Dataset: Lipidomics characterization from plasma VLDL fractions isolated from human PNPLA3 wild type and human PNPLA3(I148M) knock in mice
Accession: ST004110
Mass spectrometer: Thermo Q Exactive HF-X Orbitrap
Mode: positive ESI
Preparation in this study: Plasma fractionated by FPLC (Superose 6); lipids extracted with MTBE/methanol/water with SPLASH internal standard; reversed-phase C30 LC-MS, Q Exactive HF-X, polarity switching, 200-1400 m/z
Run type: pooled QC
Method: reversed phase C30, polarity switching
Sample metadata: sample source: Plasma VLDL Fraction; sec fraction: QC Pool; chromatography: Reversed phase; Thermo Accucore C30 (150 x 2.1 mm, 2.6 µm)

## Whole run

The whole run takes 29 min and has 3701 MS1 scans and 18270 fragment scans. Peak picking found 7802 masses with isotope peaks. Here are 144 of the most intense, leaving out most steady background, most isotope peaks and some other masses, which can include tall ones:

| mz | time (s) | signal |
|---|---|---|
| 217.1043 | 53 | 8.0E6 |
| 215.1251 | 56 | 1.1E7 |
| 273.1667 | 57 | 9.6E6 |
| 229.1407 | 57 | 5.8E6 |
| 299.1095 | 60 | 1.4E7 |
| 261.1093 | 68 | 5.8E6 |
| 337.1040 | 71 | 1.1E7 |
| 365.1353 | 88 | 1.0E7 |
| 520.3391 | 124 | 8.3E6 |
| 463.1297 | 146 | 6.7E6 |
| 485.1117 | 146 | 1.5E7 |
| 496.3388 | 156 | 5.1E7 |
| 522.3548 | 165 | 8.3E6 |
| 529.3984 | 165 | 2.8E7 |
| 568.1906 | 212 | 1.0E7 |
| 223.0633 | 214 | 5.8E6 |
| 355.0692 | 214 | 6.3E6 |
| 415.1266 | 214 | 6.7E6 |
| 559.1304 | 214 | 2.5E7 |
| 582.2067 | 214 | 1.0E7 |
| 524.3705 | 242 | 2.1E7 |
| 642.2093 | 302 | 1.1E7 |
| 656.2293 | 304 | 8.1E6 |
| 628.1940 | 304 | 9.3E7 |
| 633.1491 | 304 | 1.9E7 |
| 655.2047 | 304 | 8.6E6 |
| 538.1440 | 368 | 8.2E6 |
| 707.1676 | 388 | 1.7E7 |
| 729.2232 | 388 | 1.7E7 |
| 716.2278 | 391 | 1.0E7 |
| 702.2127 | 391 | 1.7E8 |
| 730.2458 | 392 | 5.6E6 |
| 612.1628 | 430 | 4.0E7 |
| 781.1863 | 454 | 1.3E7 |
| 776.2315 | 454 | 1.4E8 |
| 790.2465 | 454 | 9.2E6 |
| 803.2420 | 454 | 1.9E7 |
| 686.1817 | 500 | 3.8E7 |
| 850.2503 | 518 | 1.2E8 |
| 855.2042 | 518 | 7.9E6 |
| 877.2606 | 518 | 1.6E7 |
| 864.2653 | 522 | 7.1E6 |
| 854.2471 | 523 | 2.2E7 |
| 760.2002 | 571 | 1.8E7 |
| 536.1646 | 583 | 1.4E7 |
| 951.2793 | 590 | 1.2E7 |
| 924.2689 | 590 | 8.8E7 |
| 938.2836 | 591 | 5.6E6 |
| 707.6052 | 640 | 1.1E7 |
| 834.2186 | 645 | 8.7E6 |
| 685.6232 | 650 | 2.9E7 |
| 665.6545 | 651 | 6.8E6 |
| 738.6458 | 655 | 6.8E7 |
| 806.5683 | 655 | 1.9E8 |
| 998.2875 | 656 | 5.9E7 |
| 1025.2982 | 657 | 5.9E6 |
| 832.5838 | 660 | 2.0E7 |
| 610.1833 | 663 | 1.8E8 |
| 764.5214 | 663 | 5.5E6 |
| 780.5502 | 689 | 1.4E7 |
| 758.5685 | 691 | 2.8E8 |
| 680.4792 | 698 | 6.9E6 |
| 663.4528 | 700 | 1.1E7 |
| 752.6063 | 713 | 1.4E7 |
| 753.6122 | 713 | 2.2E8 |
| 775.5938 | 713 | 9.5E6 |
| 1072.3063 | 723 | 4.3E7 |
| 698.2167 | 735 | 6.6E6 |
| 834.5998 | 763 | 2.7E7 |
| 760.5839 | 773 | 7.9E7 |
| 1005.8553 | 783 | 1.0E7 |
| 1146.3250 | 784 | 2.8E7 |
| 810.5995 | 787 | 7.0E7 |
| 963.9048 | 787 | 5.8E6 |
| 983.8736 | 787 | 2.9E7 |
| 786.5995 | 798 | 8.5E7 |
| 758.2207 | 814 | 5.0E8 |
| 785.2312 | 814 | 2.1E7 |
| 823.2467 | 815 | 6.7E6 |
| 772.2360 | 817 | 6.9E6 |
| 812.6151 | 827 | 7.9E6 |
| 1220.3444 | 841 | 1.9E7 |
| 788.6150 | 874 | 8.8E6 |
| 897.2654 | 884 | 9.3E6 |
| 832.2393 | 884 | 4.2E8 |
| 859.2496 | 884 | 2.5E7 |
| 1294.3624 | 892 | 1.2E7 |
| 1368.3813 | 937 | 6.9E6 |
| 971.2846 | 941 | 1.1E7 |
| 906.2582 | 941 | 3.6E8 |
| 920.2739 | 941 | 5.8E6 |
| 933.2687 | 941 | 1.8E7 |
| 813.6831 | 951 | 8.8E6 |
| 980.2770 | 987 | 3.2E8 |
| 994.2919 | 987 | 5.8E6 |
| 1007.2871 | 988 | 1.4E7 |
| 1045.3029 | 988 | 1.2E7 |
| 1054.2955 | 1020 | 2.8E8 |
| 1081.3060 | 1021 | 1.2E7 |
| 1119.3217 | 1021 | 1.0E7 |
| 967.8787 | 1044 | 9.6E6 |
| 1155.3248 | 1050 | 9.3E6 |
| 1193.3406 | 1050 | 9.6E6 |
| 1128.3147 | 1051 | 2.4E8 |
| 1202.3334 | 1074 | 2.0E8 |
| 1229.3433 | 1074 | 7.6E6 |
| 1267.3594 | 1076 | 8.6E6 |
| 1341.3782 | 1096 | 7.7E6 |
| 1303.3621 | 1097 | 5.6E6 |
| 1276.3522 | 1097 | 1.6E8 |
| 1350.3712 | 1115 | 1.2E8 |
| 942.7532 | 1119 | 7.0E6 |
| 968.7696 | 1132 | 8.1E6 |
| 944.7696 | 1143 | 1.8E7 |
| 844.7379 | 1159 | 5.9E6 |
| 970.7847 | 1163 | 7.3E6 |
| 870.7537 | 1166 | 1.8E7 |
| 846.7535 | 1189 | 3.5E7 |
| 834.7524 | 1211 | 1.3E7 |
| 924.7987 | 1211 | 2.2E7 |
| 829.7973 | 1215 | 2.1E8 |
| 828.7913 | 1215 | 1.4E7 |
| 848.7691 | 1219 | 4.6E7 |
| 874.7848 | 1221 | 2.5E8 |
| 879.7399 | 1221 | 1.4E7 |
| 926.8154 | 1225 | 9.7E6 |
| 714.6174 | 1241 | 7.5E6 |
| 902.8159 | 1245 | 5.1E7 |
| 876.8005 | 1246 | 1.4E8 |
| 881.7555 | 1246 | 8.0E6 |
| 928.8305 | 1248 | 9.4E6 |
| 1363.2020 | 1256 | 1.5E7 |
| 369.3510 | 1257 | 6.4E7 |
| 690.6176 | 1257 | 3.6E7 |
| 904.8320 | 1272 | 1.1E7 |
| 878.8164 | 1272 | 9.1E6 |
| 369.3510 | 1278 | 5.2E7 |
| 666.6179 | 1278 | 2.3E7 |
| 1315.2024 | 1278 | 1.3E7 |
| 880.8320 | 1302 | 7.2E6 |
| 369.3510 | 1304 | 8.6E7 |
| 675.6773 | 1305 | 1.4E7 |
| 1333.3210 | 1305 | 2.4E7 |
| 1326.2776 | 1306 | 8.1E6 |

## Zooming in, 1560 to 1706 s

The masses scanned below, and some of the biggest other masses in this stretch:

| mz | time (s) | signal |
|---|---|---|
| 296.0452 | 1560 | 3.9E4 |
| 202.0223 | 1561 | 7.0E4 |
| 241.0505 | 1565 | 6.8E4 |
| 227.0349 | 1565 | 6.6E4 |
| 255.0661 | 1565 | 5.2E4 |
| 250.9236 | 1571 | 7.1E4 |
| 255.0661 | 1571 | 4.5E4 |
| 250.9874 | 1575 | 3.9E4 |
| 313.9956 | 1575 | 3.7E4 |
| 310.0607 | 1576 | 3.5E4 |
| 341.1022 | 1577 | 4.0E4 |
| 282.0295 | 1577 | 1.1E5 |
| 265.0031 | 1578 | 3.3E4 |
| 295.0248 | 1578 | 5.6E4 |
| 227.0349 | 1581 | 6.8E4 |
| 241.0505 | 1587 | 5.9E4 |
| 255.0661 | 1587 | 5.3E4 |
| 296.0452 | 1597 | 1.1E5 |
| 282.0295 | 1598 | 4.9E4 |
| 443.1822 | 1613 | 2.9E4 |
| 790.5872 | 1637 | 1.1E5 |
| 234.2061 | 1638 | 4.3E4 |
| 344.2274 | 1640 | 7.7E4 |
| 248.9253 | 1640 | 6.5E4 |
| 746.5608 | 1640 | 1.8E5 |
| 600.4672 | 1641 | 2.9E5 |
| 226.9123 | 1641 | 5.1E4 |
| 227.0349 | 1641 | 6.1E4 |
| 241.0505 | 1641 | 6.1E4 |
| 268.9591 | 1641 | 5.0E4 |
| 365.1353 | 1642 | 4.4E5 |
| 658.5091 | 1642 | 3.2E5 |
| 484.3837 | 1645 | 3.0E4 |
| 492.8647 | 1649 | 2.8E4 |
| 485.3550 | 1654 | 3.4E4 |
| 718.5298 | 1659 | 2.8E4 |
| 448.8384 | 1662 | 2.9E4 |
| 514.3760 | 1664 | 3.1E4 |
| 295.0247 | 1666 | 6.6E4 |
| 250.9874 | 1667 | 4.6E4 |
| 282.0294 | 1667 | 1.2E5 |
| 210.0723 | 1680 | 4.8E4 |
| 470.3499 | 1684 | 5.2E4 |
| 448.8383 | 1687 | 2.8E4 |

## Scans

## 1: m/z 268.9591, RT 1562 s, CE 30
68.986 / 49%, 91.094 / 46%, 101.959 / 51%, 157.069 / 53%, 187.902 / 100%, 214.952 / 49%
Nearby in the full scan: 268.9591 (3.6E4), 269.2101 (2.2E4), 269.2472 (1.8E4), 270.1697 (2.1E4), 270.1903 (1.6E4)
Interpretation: Likely inorganic or metal-containing ion. (p = 0.65) The spectrum may be mixed.

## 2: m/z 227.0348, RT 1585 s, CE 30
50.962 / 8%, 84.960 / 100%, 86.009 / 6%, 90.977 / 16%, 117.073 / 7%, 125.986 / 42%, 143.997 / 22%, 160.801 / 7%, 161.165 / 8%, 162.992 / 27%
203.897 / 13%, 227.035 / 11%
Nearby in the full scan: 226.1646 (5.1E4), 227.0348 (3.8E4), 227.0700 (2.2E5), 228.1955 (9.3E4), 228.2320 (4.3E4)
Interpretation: Likely inorganic or metal-containing ion. (p = 0.80) The spectrum may be mixed.

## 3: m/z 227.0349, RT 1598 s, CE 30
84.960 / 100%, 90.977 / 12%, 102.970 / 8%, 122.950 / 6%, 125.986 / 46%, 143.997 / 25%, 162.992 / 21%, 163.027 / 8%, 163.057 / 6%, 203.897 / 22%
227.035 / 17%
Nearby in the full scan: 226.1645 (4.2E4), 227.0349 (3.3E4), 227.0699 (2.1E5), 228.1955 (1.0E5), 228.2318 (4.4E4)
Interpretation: Likely inorganic or metal-containing ion. (p = 0.80) The spectrum may be mixed.

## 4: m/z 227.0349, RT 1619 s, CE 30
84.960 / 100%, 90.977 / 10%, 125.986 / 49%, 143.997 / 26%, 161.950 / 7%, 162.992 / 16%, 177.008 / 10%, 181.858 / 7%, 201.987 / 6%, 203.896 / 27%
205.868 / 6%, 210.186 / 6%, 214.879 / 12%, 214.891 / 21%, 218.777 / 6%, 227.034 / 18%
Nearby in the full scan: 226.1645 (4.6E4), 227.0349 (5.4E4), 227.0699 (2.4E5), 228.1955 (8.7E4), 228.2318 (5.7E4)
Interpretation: Likely inorganic or metal-containing ion. (p = 0.80) The spectrum may be mixed.

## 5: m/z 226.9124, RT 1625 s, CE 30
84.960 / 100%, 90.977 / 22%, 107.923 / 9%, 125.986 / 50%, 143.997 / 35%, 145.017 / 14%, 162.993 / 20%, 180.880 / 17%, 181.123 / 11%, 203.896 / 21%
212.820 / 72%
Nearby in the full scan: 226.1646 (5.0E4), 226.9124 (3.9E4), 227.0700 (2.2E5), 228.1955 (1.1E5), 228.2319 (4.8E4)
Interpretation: Likely inorganic or metal-containing ion. (p = 0.80) The spectrum may be mixed.

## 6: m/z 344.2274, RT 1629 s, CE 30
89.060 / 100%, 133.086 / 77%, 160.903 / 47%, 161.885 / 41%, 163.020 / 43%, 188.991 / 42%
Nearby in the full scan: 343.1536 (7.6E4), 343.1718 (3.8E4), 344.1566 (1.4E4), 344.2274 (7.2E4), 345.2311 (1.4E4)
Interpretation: [M+NH4]+ of C14H30O8; best candidate, uncertain: heptaethylene glycol, OCCOCCOCCOCCOCCOCCOCCO. (p = 0.64).
Peaks: 89.060 = C4H9O2+; 133.086 = C6H13O3+
Ranked candidates for C14H30O8 [M+NH4]+: heptaethylene glycol, OCCOCCOCCOCCOCCOCCOCCO: 64%; not listed: 36%

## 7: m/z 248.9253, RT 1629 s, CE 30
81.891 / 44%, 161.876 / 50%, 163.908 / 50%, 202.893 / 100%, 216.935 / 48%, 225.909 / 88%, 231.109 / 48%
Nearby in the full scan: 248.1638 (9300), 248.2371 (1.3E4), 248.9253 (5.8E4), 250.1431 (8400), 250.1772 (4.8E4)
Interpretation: Likely inorganic or metal-containing ion. (p = 0.65)

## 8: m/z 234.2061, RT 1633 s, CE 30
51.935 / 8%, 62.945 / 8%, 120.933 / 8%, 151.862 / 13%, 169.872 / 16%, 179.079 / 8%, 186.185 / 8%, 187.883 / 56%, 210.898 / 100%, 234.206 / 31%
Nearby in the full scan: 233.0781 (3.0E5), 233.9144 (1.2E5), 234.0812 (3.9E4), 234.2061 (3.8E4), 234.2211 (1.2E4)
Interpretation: Likely inorganic or metal-containing ion. (p = 0.80) The spectrum may be mixed.

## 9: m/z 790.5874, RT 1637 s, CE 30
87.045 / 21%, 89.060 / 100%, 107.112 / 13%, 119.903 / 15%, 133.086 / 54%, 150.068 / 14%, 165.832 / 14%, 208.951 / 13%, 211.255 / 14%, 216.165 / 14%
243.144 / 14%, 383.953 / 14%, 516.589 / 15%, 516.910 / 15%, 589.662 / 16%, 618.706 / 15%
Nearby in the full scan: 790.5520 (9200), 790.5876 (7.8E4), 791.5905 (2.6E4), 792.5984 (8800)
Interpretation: Tentative composition C39H84NO14+. This spectrum alone may not be enough to confirm it. (p = 0.76).
Peaks: 87.045 = C4H7O2+; 89.060 = C4H9O2+; 133.086 = C6H13O3+; 150.068 = C9H10O2+•
Ranked candidates for C39H80O14 [M+NH4]+: CCCCCCCCCCCCCOCCOCCOCCOCCOCCOCCOCCOCCOCCOCCOCCOCCOCCO: 19%; CC(C)CCCCCCCCCCOCCOCCOCCOCCOCCOCCOCCOCCOCCOCCOCCOCCOCCO: 3%; not listed: 78%

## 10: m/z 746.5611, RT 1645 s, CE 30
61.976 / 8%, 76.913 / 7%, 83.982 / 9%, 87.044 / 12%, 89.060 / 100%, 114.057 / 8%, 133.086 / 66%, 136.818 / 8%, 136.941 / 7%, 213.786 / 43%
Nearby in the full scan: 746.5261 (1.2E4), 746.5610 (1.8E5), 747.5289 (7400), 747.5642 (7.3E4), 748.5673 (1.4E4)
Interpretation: Low-mass fragments fit 133.086 C6H13O3+, 89.060 C4H9O2+, 87.044 C4H7O2+. Possible markers: 133.086 (polyethylene glycol unit), 89.060 (polyethylene glycol unit). No formula scored well. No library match.

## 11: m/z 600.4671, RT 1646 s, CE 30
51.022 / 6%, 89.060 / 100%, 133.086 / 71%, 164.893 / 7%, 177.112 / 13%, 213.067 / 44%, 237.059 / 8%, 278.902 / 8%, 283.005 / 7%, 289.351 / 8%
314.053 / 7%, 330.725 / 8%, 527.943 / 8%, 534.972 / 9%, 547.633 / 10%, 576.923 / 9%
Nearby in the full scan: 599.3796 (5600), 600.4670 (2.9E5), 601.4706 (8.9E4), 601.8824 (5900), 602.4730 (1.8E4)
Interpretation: [M+NH4]+ of C30H62O10; probably Polidocanol, CCCCCCCCCCCCOCCOCCOCCOCCOCCOCCOCCOCCOCCO or a near isomer. (p = 0.87). Class: Organooxygen compounds.
Peaks: 89.060 = C4H9O2+; 133.086 = C6H13O3+; 177.112 = C8H17O4+

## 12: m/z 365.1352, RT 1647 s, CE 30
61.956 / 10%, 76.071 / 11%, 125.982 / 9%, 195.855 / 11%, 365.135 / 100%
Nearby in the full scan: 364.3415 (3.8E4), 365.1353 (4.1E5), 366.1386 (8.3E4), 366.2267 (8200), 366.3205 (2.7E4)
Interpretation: Tentative composition C20H22NaO5+. Another ion of the same compound would help confirm this.

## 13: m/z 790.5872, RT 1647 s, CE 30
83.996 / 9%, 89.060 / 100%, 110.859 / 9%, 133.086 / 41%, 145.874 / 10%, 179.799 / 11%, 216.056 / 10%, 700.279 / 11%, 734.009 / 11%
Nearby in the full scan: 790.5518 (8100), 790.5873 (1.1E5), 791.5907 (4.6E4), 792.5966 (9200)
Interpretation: Low-mass fragments fit 133.086 C6H13O3+, 89.060 C4H9O2+. Possible markers: 133.086 (polyethylene glycol unit), 89.060 (polyethylene glycol unit). No formula scored well. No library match.

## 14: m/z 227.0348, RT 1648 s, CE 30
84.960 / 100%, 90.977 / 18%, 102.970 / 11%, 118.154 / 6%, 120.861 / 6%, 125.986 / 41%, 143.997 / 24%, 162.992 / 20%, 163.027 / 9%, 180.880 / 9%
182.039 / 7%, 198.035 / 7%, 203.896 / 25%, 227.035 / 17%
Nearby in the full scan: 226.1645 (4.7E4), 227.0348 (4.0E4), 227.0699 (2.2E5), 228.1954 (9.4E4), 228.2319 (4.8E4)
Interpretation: Likely inorganic or metal-containing ion. (p = 0.80) The spectrum may be mixed.

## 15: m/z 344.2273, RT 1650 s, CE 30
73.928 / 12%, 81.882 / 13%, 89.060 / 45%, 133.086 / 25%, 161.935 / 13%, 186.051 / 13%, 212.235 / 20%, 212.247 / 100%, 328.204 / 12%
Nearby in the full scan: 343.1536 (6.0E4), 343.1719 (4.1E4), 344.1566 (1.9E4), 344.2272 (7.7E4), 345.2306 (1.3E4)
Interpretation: Tentative composition C14H34NO8+. Some main peaks are unassigned, so the spectrum may be mixed.

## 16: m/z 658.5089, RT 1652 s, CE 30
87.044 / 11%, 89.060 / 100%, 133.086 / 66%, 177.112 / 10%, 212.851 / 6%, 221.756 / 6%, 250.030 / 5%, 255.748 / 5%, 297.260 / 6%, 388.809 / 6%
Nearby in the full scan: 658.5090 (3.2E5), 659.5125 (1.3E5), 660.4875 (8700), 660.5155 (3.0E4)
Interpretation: Ion C33H72NO11+, likely [M+NH4]+ of C33H68O11; structure open. (p = 0.77). Class: Organooxygen compounds.
Peaks: 87.044 = C4H7O2+; 89.060 = C4H9O2+; 133.086 = C6H13O3+; 177.112 = C8H17O4+
Ranked candidates for C33H68O11 [M+NH4]+: C13-Alcohol-10-ethoxylate, CCCCCCCCCCCCCOCCOCCOCCOCCOCCOCCOCCOCCOCCOCCO: 11%; CCCCCCCCCCCC(C)OCCOCCOCCOCCOCCOCCOCCOCCOCCOCCO: 11%; CC(C)CCCCCCCCCCOCCOCCOCCOCCOCCOCCOCCOCCOCCOCCO: 5%; not listed: 73%

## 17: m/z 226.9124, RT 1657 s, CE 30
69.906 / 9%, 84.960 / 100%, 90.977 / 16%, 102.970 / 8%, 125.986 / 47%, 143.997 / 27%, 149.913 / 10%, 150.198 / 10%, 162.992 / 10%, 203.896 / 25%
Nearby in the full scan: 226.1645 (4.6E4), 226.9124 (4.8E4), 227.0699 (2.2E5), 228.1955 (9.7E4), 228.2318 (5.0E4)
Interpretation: Likely inorganic or metal-containing ion. (p = 0.80) The spectrum may be mixed.

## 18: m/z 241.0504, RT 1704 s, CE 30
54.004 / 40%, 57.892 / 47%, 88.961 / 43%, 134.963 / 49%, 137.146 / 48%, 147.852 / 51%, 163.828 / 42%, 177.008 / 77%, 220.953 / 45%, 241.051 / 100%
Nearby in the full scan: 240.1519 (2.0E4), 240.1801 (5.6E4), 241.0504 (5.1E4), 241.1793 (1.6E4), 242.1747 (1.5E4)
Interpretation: Likely inorganic or metal-containing ion. (p = 0.65)

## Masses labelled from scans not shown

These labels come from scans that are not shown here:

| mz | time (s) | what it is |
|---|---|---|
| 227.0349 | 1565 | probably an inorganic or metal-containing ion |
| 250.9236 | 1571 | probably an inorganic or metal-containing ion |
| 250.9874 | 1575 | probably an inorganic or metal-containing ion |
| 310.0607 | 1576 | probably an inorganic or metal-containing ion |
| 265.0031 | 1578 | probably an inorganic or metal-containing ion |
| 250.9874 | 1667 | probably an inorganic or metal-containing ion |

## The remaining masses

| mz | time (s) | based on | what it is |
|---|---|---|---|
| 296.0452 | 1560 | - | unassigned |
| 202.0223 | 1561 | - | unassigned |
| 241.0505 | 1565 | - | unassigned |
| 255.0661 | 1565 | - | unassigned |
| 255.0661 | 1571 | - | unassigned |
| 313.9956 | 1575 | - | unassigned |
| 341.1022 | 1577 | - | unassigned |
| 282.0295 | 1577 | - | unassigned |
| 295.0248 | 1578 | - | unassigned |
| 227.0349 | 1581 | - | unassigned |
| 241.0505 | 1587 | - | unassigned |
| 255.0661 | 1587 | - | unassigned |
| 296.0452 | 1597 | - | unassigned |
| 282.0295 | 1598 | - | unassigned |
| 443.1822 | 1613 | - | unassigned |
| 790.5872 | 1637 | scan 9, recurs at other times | tentatively C39H84NO14+ (perhaps background, or a peak's tail) |
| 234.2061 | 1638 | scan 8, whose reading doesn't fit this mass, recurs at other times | unassigned (perhaps background, or a peak's tail) |
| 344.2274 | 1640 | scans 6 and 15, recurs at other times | tentatively heptaethylene glycol, C14H30O8 [M+NH4]+, usually a lab contaminant (perhaps background, or a peak's tail) |
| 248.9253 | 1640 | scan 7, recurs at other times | probably an inorganic or metal-containing ion (perhaps background, or a peak's tail) |
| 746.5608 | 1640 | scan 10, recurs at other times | unassigned (perhaps background, or a peak's tail) |
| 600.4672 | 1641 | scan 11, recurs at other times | likely Polidocanol or an isomer, C30H62O10 [M+NH4]+, usually a lab contaminant (perhaps background, or a peak's tail) |
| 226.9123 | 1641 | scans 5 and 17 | probably an inorganic or metal-containing ion |
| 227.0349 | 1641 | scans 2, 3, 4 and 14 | probably an inorganic or metal-containing ion |
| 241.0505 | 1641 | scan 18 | probably an inorganic or metal-containing ion |
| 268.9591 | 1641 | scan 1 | probably an inorganic or metal-containing ion |
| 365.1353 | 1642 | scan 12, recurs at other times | tentatively C20H22NaO5+ (perhaps background, or a peak's tail) |
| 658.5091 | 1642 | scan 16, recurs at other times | probably C33H68O11 [M+NH4]+ (perhaps background, or a peak's tail) |
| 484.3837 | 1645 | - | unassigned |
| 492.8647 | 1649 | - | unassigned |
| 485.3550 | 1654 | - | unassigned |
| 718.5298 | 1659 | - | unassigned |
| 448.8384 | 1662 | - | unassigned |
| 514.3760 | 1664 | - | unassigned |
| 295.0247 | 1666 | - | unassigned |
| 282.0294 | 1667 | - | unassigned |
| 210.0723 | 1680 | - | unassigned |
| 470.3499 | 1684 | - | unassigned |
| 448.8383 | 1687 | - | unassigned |